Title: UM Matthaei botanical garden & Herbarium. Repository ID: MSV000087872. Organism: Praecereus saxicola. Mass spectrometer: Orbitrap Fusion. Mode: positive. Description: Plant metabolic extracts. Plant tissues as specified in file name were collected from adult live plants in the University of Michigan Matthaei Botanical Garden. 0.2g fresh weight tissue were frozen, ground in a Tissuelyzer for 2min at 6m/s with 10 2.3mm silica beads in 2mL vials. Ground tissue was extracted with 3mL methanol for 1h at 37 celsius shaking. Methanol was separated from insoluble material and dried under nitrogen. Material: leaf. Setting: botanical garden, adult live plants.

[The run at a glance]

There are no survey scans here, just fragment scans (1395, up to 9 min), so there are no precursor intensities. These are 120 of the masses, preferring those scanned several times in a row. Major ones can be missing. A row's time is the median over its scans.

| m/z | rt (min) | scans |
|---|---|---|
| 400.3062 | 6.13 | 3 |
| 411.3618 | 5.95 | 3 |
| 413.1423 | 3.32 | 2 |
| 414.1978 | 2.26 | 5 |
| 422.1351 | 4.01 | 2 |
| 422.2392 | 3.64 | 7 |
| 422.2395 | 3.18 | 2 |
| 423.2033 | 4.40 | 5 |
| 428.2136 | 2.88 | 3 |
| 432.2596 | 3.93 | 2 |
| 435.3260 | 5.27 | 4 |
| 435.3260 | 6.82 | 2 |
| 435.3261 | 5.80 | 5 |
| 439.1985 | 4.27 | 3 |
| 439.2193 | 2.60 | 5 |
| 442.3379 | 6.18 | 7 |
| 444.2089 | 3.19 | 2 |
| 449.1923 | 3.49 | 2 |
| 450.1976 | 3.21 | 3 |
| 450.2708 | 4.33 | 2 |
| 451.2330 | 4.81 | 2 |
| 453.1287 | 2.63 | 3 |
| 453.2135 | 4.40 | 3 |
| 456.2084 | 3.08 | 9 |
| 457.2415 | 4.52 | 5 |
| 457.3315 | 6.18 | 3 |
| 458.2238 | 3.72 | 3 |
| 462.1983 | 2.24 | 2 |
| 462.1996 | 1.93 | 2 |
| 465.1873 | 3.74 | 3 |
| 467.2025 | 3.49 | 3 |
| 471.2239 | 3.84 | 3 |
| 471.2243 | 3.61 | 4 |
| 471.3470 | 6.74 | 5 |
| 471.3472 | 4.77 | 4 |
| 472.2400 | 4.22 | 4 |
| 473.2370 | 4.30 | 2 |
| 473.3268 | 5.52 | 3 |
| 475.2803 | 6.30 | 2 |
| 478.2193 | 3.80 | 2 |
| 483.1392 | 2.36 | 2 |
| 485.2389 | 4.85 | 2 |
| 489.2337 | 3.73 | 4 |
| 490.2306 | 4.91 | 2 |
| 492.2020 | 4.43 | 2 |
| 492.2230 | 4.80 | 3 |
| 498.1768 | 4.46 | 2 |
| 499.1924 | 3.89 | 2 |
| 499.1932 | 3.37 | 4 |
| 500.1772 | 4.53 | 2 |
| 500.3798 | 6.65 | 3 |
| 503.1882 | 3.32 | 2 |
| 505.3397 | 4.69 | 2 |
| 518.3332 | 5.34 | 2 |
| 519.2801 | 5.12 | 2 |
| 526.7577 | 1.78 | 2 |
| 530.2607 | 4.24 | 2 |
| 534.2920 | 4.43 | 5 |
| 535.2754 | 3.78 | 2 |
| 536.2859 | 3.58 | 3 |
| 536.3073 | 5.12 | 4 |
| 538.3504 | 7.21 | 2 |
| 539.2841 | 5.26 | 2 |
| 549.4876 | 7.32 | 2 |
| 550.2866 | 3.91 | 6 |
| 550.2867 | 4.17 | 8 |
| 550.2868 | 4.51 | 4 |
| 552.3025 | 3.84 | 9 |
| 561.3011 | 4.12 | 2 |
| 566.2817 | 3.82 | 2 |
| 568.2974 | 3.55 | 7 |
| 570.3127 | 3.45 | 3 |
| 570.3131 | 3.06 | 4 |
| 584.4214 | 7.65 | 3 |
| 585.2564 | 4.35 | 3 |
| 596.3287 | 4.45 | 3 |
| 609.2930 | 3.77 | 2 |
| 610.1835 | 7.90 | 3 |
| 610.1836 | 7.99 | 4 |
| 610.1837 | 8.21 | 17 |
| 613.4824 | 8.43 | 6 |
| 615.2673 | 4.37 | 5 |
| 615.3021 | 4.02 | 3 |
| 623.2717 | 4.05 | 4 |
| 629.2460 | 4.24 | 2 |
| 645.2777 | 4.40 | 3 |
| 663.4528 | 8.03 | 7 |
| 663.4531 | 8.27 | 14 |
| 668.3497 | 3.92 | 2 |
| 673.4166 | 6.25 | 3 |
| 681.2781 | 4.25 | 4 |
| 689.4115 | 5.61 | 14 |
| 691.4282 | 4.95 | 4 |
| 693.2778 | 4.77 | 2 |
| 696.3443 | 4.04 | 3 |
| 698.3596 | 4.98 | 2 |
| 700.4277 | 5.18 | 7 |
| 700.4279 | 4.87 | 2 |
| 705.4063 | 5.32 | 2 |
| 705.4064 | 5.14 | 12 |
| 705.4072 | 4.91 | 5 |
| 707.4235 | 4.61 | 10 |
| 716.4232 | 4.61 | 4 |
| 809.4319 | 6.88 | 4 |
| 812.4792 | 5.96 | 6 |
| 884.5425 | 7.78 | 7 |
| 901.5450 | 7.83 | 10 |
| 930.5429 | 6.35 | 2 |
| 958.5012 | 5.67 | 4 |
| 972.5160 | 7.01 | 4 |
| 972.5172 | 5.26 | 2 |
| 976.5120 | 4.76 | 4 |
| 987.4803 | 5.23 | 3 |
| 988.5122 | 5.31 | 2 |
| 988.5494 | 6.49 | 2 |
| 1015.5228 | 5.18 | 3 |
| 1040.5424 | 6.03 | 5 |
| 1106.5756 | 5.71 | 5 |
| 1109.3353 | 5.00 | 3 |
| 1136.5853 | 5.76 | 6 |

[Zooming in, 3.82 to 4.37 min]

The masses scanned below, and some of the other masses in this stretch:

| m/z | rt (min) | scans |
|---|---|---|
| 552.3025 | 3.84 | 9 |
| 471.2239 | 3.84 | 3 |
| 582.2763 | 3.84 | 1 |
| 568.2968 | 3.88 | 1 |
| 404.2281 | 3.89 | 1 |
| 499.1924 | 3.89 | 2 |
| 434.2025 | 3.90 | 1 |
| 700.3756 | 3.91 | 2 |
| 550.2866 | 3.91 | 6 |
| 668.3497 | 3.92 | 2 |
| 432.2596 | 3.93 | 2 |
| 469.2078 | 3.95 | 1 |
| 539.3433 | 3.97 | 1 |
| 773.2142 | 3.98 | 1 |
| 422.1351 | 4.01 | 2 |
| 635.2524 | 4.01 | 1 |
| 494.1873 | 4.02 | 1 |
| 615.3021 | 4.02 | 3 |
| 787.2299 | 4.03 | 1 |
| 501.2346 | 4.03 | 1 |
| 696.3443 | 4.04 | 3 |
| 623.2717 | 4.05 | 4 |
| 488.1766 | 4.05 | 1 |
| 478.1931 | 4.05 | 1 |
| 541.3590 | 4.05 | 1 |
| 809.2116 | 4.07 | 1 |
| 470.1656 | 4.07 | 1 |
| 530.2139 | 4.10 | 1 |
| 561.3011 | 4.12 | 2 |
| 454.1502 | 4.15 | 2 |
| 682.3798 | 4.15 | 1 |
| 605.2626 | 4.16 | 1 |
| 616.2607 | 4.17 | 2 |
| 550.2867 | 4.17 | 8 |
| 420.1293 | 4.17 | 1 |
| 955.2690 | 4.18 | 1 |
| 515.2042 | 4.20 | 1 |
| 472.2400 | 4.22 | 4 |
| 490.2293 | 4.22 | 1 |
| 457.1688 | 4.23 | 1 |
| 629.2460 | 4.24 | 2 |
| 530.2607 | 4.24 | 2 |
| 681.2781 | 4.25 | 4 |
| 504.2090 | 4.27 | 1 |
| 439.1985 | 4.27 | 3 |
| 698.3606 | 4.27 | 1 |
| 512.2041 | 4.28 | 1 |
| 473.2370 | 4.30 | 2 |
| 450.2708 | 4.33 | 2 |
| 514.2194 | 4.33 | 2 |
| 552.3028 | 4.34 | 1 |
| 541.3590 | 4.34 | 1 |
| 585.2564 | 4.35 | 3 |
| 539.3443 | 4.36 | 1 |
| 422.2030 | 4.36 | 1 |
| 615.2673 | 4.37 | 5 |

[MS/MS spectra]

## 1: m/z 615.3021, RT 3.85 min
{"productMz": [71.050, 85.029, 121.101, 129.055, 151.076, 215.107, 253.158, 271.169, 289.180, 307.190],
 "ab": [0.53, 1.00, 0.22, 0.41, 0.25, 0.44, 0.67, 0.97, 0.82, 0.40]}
Small ions: 151.076 C9H11O2+, 129.055 C6H9O3+, 121.101 C9H13+. No formula scored well. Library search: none.

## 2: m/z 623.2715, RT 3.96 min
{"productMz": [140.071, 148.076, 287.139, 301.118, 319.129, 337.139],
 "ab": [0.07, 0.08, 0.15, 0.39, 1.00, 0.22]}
Formula C35H37F3N2O5 ([M+H]+), rings plus double bonds: 17. No structure assigned.
Peak assignments:
  140.071 C7H10NO2+
  148.076 C9H10NO+
  287.139 C16H19N2O3+
  301.118 C16H17N2O4+

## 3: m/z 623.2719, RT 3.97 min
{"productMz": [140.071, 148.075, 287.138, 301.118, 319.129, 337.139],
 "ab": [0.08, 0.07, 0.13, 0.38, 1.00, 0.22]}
Small ions: 148.075 C9H10NO+, 140.071 C7H10NO2+. No formula scored well. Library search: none.

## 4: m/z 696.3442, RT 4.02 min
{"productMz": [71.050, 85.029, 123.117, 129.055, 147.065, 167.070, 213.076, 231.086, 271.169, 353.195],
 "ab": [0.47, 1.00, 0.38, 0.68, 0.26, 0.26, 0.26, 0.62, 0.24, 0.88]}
Small ions: 147.065 C6H11O4+, 129.055 C6H9O3+, 123.117 C9H15+. No formula scored well. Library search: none.

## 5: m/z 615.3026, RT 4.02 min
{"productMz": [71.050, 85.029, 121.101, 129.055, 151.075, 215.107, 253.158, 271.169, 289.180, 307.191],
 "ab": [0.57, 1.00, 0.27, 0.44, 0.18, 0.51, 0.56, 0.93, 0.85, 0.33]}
Small ions: 151.075 C9H11O2+, 129.055 C6H9O3+, 121.101 C9H13+. No formula scored well. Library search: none.

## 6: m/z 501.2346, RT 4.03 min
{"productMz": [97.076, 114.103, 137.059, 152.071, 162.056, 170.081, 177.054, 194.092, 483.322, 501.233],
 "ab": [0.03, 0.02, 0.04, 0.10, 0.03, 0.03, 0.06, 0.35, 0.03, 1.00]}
Small ions: 170.081 C8H12NO3+, 152.071 C8H10NO2+, 114.103 C5H12N3+, 97.076 C5H9N2+. No formula scored well. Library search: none.

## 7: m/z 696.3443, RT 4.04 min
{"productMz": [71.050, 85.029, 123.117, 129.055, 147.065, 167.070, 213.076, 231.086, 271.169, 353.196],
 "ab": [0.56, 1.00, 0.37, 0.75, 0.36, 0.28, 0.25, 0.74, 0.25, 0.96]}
Small ions: 147.065 C6H11O4+, 129.055 C6H9O3+, 123.117 C9H15+. No formula scored well. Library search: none.

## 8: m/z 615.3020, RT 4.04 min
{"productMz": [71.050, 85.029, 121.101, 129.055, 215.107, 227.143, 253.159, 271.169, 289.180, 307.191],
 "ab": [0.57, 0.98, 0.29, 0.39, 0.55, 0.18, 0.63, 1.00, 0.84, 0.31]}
Small ions: 129.055 C6H9O3+, 121.101 C9H13+. No formula scored well. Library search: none.

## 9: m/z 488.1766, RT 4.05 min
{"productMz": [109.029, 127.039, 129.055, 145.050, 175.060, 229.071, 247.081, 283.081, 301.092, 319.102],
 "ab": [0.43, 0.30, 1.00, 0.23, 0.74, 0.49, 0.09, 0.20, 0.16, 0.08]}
Ion formula probably C21H30NO12+. Confidence 0.59.
Peak assignments:
  109.029 C6H5O2+
  127.039 C6H7O3+
  129.055 C6H9O3+
  145.050 C6H9O4+
  175.060 C7H11O5+
  229.071 C10H13O6+
  247.081 C10H15O7+
  283.081 C13H15O7+
  301.092 C13H17O8+
  319.102 C13H19O9+

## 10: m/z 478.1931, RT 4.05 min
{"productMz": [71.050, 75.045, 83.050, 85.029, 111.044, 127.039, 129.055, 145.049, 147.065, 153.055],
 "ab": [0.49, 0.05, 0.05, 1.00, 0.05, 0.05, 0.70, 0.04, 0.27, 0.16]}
[M+NH4]+ of C20H28O12; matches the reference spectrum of C1(CO)OC(Oc2ccccc2C(=O)OC)C(OC2OC(C)C(O)C(O)C2O)C(O)C1O. A positional isomer or stereoisomer could give the same spectrum.
Peak assignments:
  71.050 C4H7O+
  75.045 C3H7O2+
  83.050 C5H7O+
  85.029 C4H5O2+
  111.044 C6H7O2+
  127.039 C6H7O3+
  129.055 C6H9O3+
  145.049 C6H9O4+
  147.065 C6H11O4+
  153.055 C8H9O3+

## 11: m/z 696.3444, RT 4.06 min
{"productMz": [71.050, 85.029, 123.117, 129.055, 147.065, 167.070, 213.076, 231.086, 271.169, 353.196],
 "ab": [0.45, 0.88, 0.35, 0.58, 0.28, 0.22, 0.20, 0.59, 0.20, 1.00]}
Small ions: 167.070 C9H11O3+, 147.065 C6H11O4+, 129.055 C6H9O3+, 123.117 C9H15+. No formula scored well. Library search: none.

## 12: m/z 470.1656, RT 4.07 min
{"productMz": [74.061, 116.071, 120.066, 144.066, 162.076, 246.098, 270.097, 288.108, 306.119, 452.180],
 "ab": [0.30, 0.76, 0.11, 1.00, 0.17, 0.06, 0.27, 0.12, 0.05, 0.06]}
Ion C21H28NO11+, likely [M+H]+ of C21H27NO11; structure open. Confidence 0.90.
Peak assignments:
  74.061 C3H8NO+
  116.071 C5H10NO2+
  120.066 C4H10NO3+
  144.066 C6H10NO3+
  162.076 C6H12NO4+
  246.098 C10H16NO6+
  270.097 C12H16NO6+
  288.108 C12H18NO7+
  306.119 C12H20NO8+

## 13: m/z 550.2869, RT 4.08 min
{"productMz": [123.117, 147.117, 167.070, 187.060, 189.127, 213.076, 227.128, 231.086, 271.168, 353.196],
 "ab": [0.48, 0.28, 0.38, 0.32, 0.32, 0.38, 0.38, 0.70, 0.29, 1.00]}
Ion formula probably C25H44NO12+. This scan alone may not settle the call. Confidence 0.75.
Peak assignments:
  123.117 C9H15+
  147.117 C11H15+
  167.070 C9H11O3+
  187.060 C8H11O5+
  189.127 C13H17O+
  213.076 C10H13O5+
  227.128 C12H19O4+
  231.086 C10H15O6+
  271.168 C18H23O2+
  353.196 C19H29O6+

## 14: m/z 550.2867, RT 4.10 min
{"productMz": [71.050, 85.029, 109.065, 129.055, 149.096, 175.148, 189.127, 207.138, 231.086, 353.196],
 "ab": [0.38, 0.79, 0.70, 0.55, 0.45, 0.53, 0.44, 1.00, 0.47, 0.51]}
Ion C25H44NO12+, likely [M+NH4]+ of C25H40O12; structure open. Confidence 0.87.
Peak assignments:
  71.050 C4H7O+
  85.029 C4H5O2+
  109.065 C7H9O+
  129.055 C6H9O3+
  149.096 C10H13O+
  175.148 C13H19+
  189.127 C13H17O+
  207.138 C13H19O2+
  231.086 C10H15O6+
  353.196 C19H29O6+

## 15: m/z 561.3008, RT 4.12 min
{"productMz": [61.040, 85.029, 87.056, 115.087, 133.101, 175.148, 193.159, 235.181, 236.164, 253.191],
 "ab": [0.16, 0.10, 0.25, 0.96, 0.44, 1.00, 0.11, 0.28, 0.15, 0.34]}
Ion formula probably C26H45N2O11+. This ion alone may not settle the call. Confidence 0.57.
Peak assignments:
  85.029 C4H5O2+
  87.056 C3H7N2O+
  115.087 C5H11N2O+
  133.101 C10H13+
  175.148 C13H19+
  193.159 C13H21O+
  235.181 C14H23N2O+
  236.164 C14H22NO2+
  253.191 C14H25N2O2+

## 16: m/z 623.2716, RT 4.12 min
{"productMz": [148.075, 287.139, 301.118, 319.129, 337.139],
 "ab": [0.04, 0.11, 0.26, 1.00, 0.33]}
Ion formula probably C32H39N4O9+. This scan alone may not settle the call. Confidence 0.75.
Peak assignments:
  148.075 C9H10NO+
  287.139 C16H19N2O3+
  301.118 C16H17N2O4+
  319.129 C16H19N2O5+
  337.139 C16H21N2O6+

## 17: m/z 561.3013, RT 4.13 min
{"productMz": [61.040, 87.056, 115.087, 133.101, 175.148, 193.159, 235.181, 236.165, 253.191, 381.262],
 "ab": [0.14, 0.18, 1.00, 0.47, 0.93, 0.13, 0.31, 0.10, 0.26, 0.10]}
Candidate ion formulas, none certain: C26H45N2O11+, score 0.55. Assuming C26H45N2O11+: peaks explained: 253.191 C14H25N2O2+, 236.165 C14H22NO2+, 235.181 C14H23N2O+, 193.159 C13H21O+, 175.148 C13H19+, 133.101 C10H13+, 115.087 C5H11N2O+, 87.056 C3H7N2O+. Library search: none.

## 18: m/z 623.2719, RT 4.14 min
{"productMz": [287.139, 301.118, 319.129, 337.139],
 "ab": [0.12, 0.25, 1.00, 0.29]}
Ion formula probably C32H39N4O9+. This scan alone may not settle the call. Confidence 0.66.
Peak assignments:
  287.139 C16H19N2O3+
  301.118 C16H17N2O4+
  319.129 C16H19N2O5+
  337.139 C16H21N2O6+

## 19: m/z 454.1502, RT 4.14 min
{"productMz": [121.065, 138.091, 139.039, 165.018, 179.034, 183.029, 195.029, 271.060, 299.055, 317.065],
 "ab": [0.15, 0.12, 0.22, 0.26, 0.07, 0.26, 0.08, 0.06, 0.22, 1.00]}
Candidate ion formulas, none certain: C24H24NO8+, score 0.55. Assuming C24H24NO8+: assigned product ions: 317.065 C16H13O7+, 299.055 C16H11O6+, 271.060 C15H11O5+, 195.029 C9H7O5+, 183.029 C8H7O5+, 179.034 C9H7O4+, 165.018 C8H5O4+, 139.039 C7H7O3+, 138.091 C8H12NO+, 121.065 C8H9O+. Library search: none.

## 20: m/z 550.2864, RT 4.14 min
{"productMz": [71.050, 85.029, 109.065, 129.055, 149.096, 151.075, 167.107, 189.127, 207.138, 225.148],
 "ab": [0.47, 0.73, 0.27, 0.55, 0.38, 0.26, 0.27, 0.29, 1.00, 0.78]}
Ion C25H44NO12+, likely [M+NH4]+ of C25H40O12; structure open. Confidence 0.91.
Peak assignments:
  71.050 C4H7O+
  85.029 C4H5O2+
  109.065 C7H9O+
  129.055 C6H9O3+
  149.096 C10H13O+
  151.075 C9H11O2+
  167.107 C10H15O2+
  189.127 C13H17O+
  207.138 C13H19O2+
  225.148 C13H21O3+

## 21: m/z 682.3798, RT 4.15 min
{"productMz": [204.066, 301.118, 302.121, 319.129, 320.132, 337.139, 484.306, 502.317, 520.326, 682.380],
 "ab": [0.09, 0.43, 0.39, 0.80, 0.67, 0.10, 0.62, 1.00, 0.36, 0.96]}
Ion formula probably C35H56NO12+. Confidence 0.57.
Peak assignments:
  204.066 C11H10NO3+
  484.306 C29H42NO5+
  502.317 C29H44NO6+
  520.326 C29H46NO7+
  682.380 C35H56NO12+ precursor

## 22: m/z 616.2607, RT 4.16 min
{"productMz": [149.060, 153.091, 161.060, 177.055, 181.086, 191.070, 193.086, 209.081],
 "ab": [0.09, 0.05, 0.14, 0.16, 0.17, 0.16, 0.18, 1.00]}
Tentatively COc1cc(C=CCO)cc(OC)c1OC(CO)C(O)c1cc(OC)c(OC2OC(CO)C(O)C(O)C2O)c(OC)c1 or a related isomer (C28H38O14, [M+NH4]+). Confidence 0.52.
Structure candidates for C28H38O14 [M+NH4]+, most likely first:
  0.11 COc1cc(C=CCO)cc(OC)c1OC(CO)C(O)c1cc(OC)c(OC2OC(CO)C(O)C(O)C2O)c(OC)c1
  0.09 COc1cc(C(O)C(COC2OC(CO)C(O)C(O)C2O)Oc2c(OC)cc(C=CCO)cc2OC)cc(OC)c1O
  0.04 COc1cc(C(O)C(CO)Oc2c(OC)cc(C=CCOC3OC(CO)C(O)C(O)C3O)cc2OC)cc(OC)c1O
  0.03 COc1cc(C(O)C(COC2C(O)OC(CO)C(O)C2O)Oc2c(OC)cc(C=CCO)cc2OC)cc(OC)c1O
  0.73 other
Peak assignments:
  149.060 C9H9O2+
  153.091 C9H13O2+
  161.060 C10H9O2+
  177.055 C10H9O3+
  181.086 C10H13O3+
  191.070 C11H11O3+
  193.086 C11H13O3+
  209.081 C11H13O4+

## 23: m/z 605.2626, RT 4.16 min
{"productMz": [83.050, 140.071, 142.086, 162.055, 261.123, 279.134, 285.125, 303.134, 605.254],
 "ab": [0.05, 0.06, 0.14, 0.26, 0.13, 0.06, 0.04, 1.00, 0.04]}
Ion formula probably C32H37N4O8+. This scan alone may not settle the call. Confidence 0.75.
Peak assignments:
  83.050 C5H7O+
  140.071 C7H10NO2+
  142.086 C7H12NO2+
  162.055 C9H8NO2+
  261.123 C14H17N2O3+
  279.134 C14H19N2O4+
  303.134 C16H19N2O4+
  605.254 C32H37N4O8+ precursor

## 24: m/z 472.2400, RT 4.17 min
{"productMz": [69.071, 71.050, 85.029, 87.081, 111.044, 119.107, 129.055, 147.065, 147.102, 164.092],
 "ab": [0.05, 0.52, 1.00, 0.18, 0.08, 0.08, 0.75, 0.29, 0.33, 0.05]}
Ion formula probably C19H38NO12+. This ion alone may not settle the call. Confidence 0.55.
Peak assignments:
  69.071 C5H9+
  71.050 C4H7O+
  85.029 C4H5O2+
  87.081 C5H11O+
  111.044 C6H7O2+
  119.107 C6H15O2+
  129.055 C6H9O3+
  147.065 C6H11O4+
  147.102 C7H15O3+
  164.092 C6H14NO4+

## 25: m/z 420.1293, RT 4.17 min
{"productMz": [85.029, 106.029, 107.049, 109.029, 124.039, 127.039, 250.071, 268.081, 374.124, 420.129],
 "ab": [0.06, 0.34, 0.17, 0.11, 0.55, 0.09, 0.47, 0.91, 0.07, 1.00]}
Ion C20H22NO9+, likely [M+H]+ of C20H21NO9; structure open. Confidence 0.94. Likely class: Organooxygen compounds.
Structure candidates for C20H21NO9 [M+H]+, most likely first:
  0.09 O=C(O)Cc1ccc(OC2OC(COC(=O)c3cccnc3)C(O)C(O)C2O)cc1 (in silico)
  0.04 O=C(OCC1OC(OC(C(=O)O)c2ccccc2)C(O)C(O)C1O)c1cccnc1 (in silico)
  0.87 other
Peak assignments:
  85.029 C4H5O2+
  106.029 C6H4NO+
  107.049 C7H7O+
  109.029 C6H5O2+
  124.039 C6H6NO2+
  127.039 C6H7O3+
  250.071 C12H12NO5+
  268.081 C12H14NO6+
  374.124 C19H20NO7+ (loss of CH2O2)
  420.129 C20H22NO9+ precursor

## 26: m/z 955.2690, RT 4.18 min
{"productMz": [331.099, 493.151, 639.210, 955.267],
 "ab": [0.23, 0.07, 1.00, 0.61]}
Ion C40H52NaO25+, likely [M+Na]+ of C40H52O25; structure open. Confidence 0.74.
Structure candidates for C40H52O25 [M+Na]+, most likely first:
  0.05 COc1cc(-c2oc3cc(O)cc(O)c3c(=O)c2OC2OC(COC3OC(C)C(O)C(O)C3O)C(O)C(O)C2OC2OC(C)C(O)C(OC3OC(CO)C(O)C(O)C3O)C2O)ccc1O
  0.05 COc1cc(O)c2c(=O)c(OC3OC(COC4OC(C)C(O)C(OC5OC(C)C(OC6OC(CO)C(O)C(O)C6O)C(O)C5O)C4O)C(O)C(O)C3O)c(-c3ccc(O)c(O)c3)oc2c1 (in silico)
  0.90 other
Peak assignments:
  331.099 C12H20NaO9+
  639.210 C24H40NaO18+
  955.267 C40H52NaO25+ precursor

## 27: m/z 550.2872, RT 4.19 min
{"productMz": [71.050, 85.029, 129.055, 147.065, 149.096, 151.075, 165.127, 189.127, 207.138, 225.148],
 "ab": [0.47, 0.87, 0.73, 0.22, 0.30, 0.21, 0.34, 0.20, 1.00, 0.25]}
Ion C25H44NO12+, likely [M+NH4]+ of C25H40O12; structure open. Confidence 0.92.
Peak assignments:
  71.050 C4H7O+
  85.029 C4H5O2+
  129.055 C6H9O3+
  147.065 C6H11O4+
  149.096 C10H13O+
  151.075 C9H11O2+
  165.127 C11H17O+
  189.127 C13H17O+
  207.138 C13H19O2+
  225.148 C13H21O3+

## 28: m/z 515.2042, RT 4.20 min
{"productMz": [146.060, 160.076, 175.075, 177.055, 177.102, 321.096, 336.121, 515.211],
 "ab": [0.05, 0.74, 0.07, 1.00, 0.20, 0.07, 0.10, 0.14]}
Ion C26H31N2O9+, likely [M+H]+ of C26H30N2O9; structure open. Confidence 0.79.
Structure candidates for C26H30N2O9 [M+H]+, most likely first:
  0.28 N-[2-[5-(beta-d-glucosyloxy)-1h-indol-3-yl]ethyl]ferulamid, COc1cc(C=CC(=O)NCCc2c[nH]c3ccc(OC4OC(CO)C(O)C(O)C4O)cc23)ccc1O
  0.12 COc1cc(C=CC(=O)NCCc2c[nH]c3ccc(O)cc23)ccc1OC1OC(CO)C(O)C(O)C1O (in silico)
  0.60 other
Peak assignments:
  146.060 C9H8NO+
  160.076 C10H10NO+
  175.075 C11H11O2+
  177.055 C10H9O3+
  177.102 C10H13N2O+
  321.096 C16H17O7+

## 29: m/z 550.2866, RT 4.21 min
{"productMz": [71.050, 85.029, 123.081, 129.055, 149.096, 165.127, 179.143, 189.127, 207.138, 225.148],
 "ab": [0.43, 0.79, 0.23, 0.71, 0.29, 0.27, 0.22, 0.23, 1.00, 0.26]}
Ion C25H44NO12+, likely [M+NH4]+ of C25H40O12; structure open. Confidence 0.92.
Peak assignments:
  71.050 C4H7O+
  85.029 C4H5O2+
  123.081 C8H11O+
  129.055 C6H9O3+
  149.096 C10H13O+
  165.127 C11H17O+
  179.143 C12H19O+
  189.127 C13H17O+
  207.138 C13H19O2+
  225.148 C13H21O3+

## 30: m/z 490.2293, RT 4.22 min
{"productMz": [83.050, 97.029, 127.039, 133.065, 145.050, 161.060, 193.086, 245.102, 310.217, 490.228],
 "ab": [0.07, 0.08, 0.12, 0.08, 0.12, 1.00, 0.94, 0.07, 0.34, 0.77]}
Ion formula probably C22H36NO11+. This scan alone may not settle the call. Confidence 0.64.
Peak assignments:
  83.050 C5H7O+
  97.029 C5H5O2+
  127.039 C6H7O3+
  133.065 C9H9O+
  145.050 C6H9O4+
  161.060 C10H9O2+
  193.086 C11H13O3+
  245.102 C11H17O6+
  310.217 C21H28NO+
  490.228 C22H36NO11+ precursor

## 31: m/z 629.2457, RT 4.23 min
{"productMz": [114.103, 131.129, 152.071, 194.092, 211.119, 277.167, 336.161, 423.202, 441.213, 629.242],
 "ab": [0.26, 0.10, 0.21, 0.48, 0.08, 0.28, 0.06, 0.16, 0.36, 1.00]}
Small ions: 152.071 C8H10NO2+, 131.129 C5H15N4+, 114.103 C5H12N3+. No formula scored well. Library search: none.

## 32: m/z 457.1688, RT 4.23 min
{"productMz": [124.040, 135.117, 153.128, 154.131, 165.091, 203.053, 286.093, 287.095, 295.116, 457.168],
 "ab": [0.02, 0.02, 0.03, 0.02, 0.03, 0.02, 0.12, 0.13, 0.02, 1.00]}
Ion formula probably C19H30NaO11+. This scan alone may not settle the call.

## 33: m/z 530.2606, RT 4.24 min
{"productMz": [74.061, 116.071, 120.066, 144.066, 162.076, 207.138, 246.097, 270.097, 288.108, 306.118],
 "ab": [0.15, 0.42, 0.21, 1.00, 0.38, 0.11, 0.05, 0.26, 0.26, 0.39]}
Small ions: 162.076 C6H12NO4+, 144.066 C6H10NO3+, 120.066 C4H10NO3+, 116.071 C5H10NO2+. Candidate ion formulas, none certain: C25H40NO11+, score 0.23. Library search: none.

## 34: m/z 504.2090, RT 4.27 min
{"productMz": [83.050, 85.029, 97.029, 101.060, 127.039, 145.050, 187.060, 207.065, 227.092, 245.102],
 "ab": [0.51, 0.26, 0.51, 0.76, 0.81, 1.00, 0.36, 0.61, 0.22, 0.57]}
Small ions: 145.050 C6H9O4+, 127.039 C6H7O3+, 101.060 C5H9O2+, 97.029 C5H5O2+. No formula scored well. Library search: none.

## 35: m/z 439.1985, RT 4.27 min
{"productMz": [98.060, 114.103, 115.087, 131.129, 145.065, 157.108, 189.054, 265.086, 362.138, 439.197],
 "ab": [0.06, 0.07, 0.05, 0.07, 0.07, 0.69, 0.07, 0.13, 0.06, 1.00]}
Small ions: 157.108 C6H13N4O+, 131.129 C5H15N4+, 115.087 C5H11N2O+, 114.103 C5H12N3+, 98.060 C5H8NO+. Candidate ion formulas, none certain: C23H27N4O5+, score 0.22. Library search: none.

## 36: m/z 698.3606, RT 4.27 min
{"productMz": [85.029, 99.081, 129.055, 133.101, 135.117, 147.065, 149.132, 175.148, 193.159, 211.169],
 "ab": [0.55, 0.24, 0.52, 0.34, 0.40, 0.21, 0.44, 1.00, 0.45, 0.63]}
Small ions: 149.132 C11H17+, 147.065 C6H11O4+, 135.117 C10H15+, 133.101 C10H13+, 129.055 C6H9O3+, 99.081 C6H11O+. No formula scored well. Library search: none.

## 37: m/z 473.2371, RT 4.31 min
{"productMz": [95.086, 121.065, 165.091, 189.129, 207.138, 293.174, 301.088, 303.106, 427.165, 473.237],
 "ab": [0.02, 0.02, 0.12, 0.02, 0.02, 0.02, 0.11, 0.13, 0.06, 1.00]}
Ion C21H38NaO10+, likely [M+Na]+ of C21H38O10; structure open. This scan alone may not settle the call. Confidence 0.84.
Peak assignments:
  95.086 C7H11+
  121.065 C8H9O+
  165.091 C10H13O2+
  207.138 C13H19O2+
  303.106 C11H20NaO8+
  473.237 C21H38NaO10+ precursor

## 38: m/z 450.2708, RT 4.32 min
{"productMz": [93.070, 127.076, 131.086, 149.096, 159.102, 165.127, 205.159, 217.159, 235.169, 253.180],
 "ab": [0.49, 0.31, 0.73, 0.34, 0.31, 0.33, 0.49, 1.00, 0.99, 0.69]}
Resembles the [M+NH4]+ spectrum of Atractyloside A (CC(C)(OC1OC(CO)C(O)C(O)C1O)C1CCC(O)(CO)C2CC(=O)C(C)(O)C2C1, m/z 466.2647); the precursor differs by -O. So [M+NH4]+ of C21H36O9. The formula is firmer than the structure.
Peak assignments:
  93.070 C7H9+
  131.086 C10H11+
  149.096 C10H13O+
  205.159 C14H21O+
  217.159 C15H21O+
  235.169 C15H23O2+
  253.180 C15H25O3+

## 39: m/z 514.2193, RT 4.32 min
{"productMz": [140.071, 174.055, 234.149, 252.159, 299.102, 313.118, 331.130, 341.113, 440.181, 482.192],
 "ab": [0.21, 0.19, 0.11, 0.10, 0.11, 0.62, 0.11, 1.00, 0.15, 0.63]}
Losses from the precursor: CH4O to 482.192. Small ions: 140.071 C7H10NO2+. Candidate ion formulas, none certain: C26H32N3O8+, score 0.08. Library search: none.

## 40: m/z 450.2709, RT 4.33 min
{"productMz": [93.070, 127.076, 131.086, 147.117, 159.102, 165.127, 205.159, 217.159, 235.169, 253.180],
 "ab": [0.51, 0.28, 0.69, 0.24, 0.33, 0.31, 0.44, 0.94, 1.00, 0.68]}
Level 3: related to the [M+NH4]+ ion of Atractyloside A, CC(C)(OC1OC(CO)C(O)C(O)C1O)C1CCC(O)(CO)C2CC(=O)C(C)(O)C2C1, with -O (-15.9949 Da). That gives C21H36O9 ([M+NH4]+). Treat the relationship as a lead only.
Peak assignments:
  93.070 C7H9+
  131.086 C10H11+
  147.117 C11H15+
  205.159 C14H21O+
  217.159 C15H21O+
  235.169 C15H23O2+
  253.180 C15H25O3+

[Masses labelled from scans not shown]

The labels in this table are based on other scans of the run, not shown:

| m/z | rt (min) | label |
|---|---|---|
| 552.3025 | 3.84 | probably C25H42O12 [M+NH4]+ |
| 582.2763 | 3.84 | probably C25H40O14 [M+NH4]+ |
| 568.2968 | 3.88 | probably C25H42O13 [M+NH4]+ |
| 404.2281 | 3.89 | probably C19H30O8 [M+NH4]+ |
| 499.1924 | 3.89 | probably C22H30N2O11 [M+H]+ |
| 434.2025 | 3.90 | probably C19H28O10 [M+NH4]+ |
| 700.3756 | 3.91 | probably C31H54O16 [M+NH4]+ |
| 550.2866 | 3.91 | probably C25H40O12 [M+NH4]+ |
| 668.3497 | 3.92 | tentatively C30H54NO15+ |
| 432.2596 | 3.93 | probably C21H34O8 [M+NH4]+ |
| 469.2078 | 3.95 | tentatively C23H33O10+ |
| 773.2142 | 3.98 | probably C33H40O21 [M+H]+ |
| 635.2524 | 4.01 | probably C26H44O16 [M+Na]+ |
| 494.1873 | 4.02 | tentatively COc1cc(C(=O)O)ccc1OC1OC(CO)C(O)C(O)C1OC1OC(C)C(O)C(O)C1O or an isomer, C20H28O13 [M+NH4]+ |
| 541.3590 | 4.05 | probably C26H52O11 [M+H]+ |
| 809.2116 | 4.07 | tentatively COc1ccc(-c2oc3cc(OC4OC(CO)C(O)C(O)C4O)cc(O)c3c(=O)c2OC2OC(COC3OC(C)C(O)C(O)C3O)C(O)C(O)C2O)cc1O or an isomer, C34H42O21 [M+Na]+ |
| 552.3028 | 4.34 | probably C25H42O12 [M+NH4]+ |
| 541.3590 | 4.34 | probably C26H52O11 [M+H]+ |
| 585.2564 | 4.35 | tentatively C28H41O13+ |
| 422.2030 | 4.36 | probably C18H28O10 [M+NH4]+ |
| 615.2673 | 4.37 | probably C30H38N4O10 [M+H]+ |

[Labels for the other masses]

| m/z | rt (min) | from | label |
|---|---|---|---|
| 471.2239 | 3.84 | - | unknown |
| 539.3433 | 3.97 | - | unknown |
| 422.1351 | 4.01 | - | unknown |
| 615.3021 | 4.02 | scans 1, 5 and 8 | unknown |
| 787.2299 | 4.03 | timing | probably [M+H]+ of the molecule that gives 809.2116 (C34H42O21) |
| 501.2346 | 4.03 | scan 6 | unknown |
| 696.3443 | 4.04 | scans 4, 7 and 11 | unknown |
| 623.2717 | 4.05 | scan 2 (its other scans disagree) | probably C35H37F3N2O5 [M+H]+ |
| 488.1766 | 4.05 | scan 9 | tentatively C21H30NO12+ |
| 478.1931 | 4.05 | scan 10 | putatively COC(=O)c1ccccc1OC1OC(CO)C(O)C(O)C1OC1OC(C)C(O)C(O)C1O or an isomer, C20H28O12 [M+NH4]+ |
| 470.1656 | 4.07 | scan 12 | probably C21H27NO11 [M+H]+ |
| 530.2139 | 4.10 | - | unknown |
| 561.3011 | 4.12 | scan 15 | tentatively C26H45N2O11+ |
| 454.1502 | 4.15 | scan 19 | unknown |
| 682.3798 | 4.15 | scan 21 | tentatively C35H56NO12+ |
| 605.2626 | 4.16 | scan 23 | tentatively C32H37N4O8+ |
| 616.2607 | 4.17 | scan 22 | tentatively COc1cc(C=CCO)cc(OC)c1OC(CO)C(O)c1cc(OC)c(OC2OC(CO)C(O)C(O)C2O)c(OC)c1 or an isomer, C28H38O14 [M+NH4]+ |
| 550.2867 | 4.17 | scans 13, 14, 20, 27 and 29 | probably C25H40O12 [M+NH4]+ |
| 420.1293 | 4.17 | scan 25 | probably C20H21NO9 [M+H]+ |
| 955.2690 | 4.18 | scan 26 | probably C40H52O25 [M+Na]+ |
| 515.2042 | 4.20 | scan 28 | probably C26H30N2O9 [M+H]+ |
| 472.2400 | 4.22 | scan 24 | tentatively C19H38NO12+ |
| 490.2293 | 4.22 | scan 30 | tentatively C22H36NO11+ |
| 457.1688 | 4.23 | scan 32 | tentatively C19H30NaO11+ |
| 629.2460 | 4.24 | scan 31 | unknown |
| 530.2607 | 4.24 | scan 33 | unknown |
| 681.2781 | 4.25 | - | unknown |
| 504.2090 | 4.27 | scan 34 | unknown |
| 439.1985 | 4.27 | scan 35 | unknown |
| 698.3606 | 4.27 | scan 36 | unknown |
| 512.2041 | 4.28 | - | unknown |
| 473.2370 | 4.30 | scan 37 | probably C21H38O10 [M+Na]+ |
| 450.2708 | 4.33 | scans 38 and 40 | probably C21H36O9 [M+NH4]+ |
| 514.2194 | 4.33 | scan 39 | unknown |
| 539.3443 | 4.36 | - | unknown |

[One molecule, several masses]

- At 4.07 min, 2 masses probably come from one molecule, tentatively COc1ccc(-c2oc3cc(OC4OC(CO)C(O)C(O)C4O)cc(O)c3c(=O)c2OC2OC(COC3OC(C)C(O)C(O)C3O)C(O)C(O)C2O)cc1O or an isomer (C34H42O21): 809.2116 [M+Na]+ and 787.2299 [M+H]+.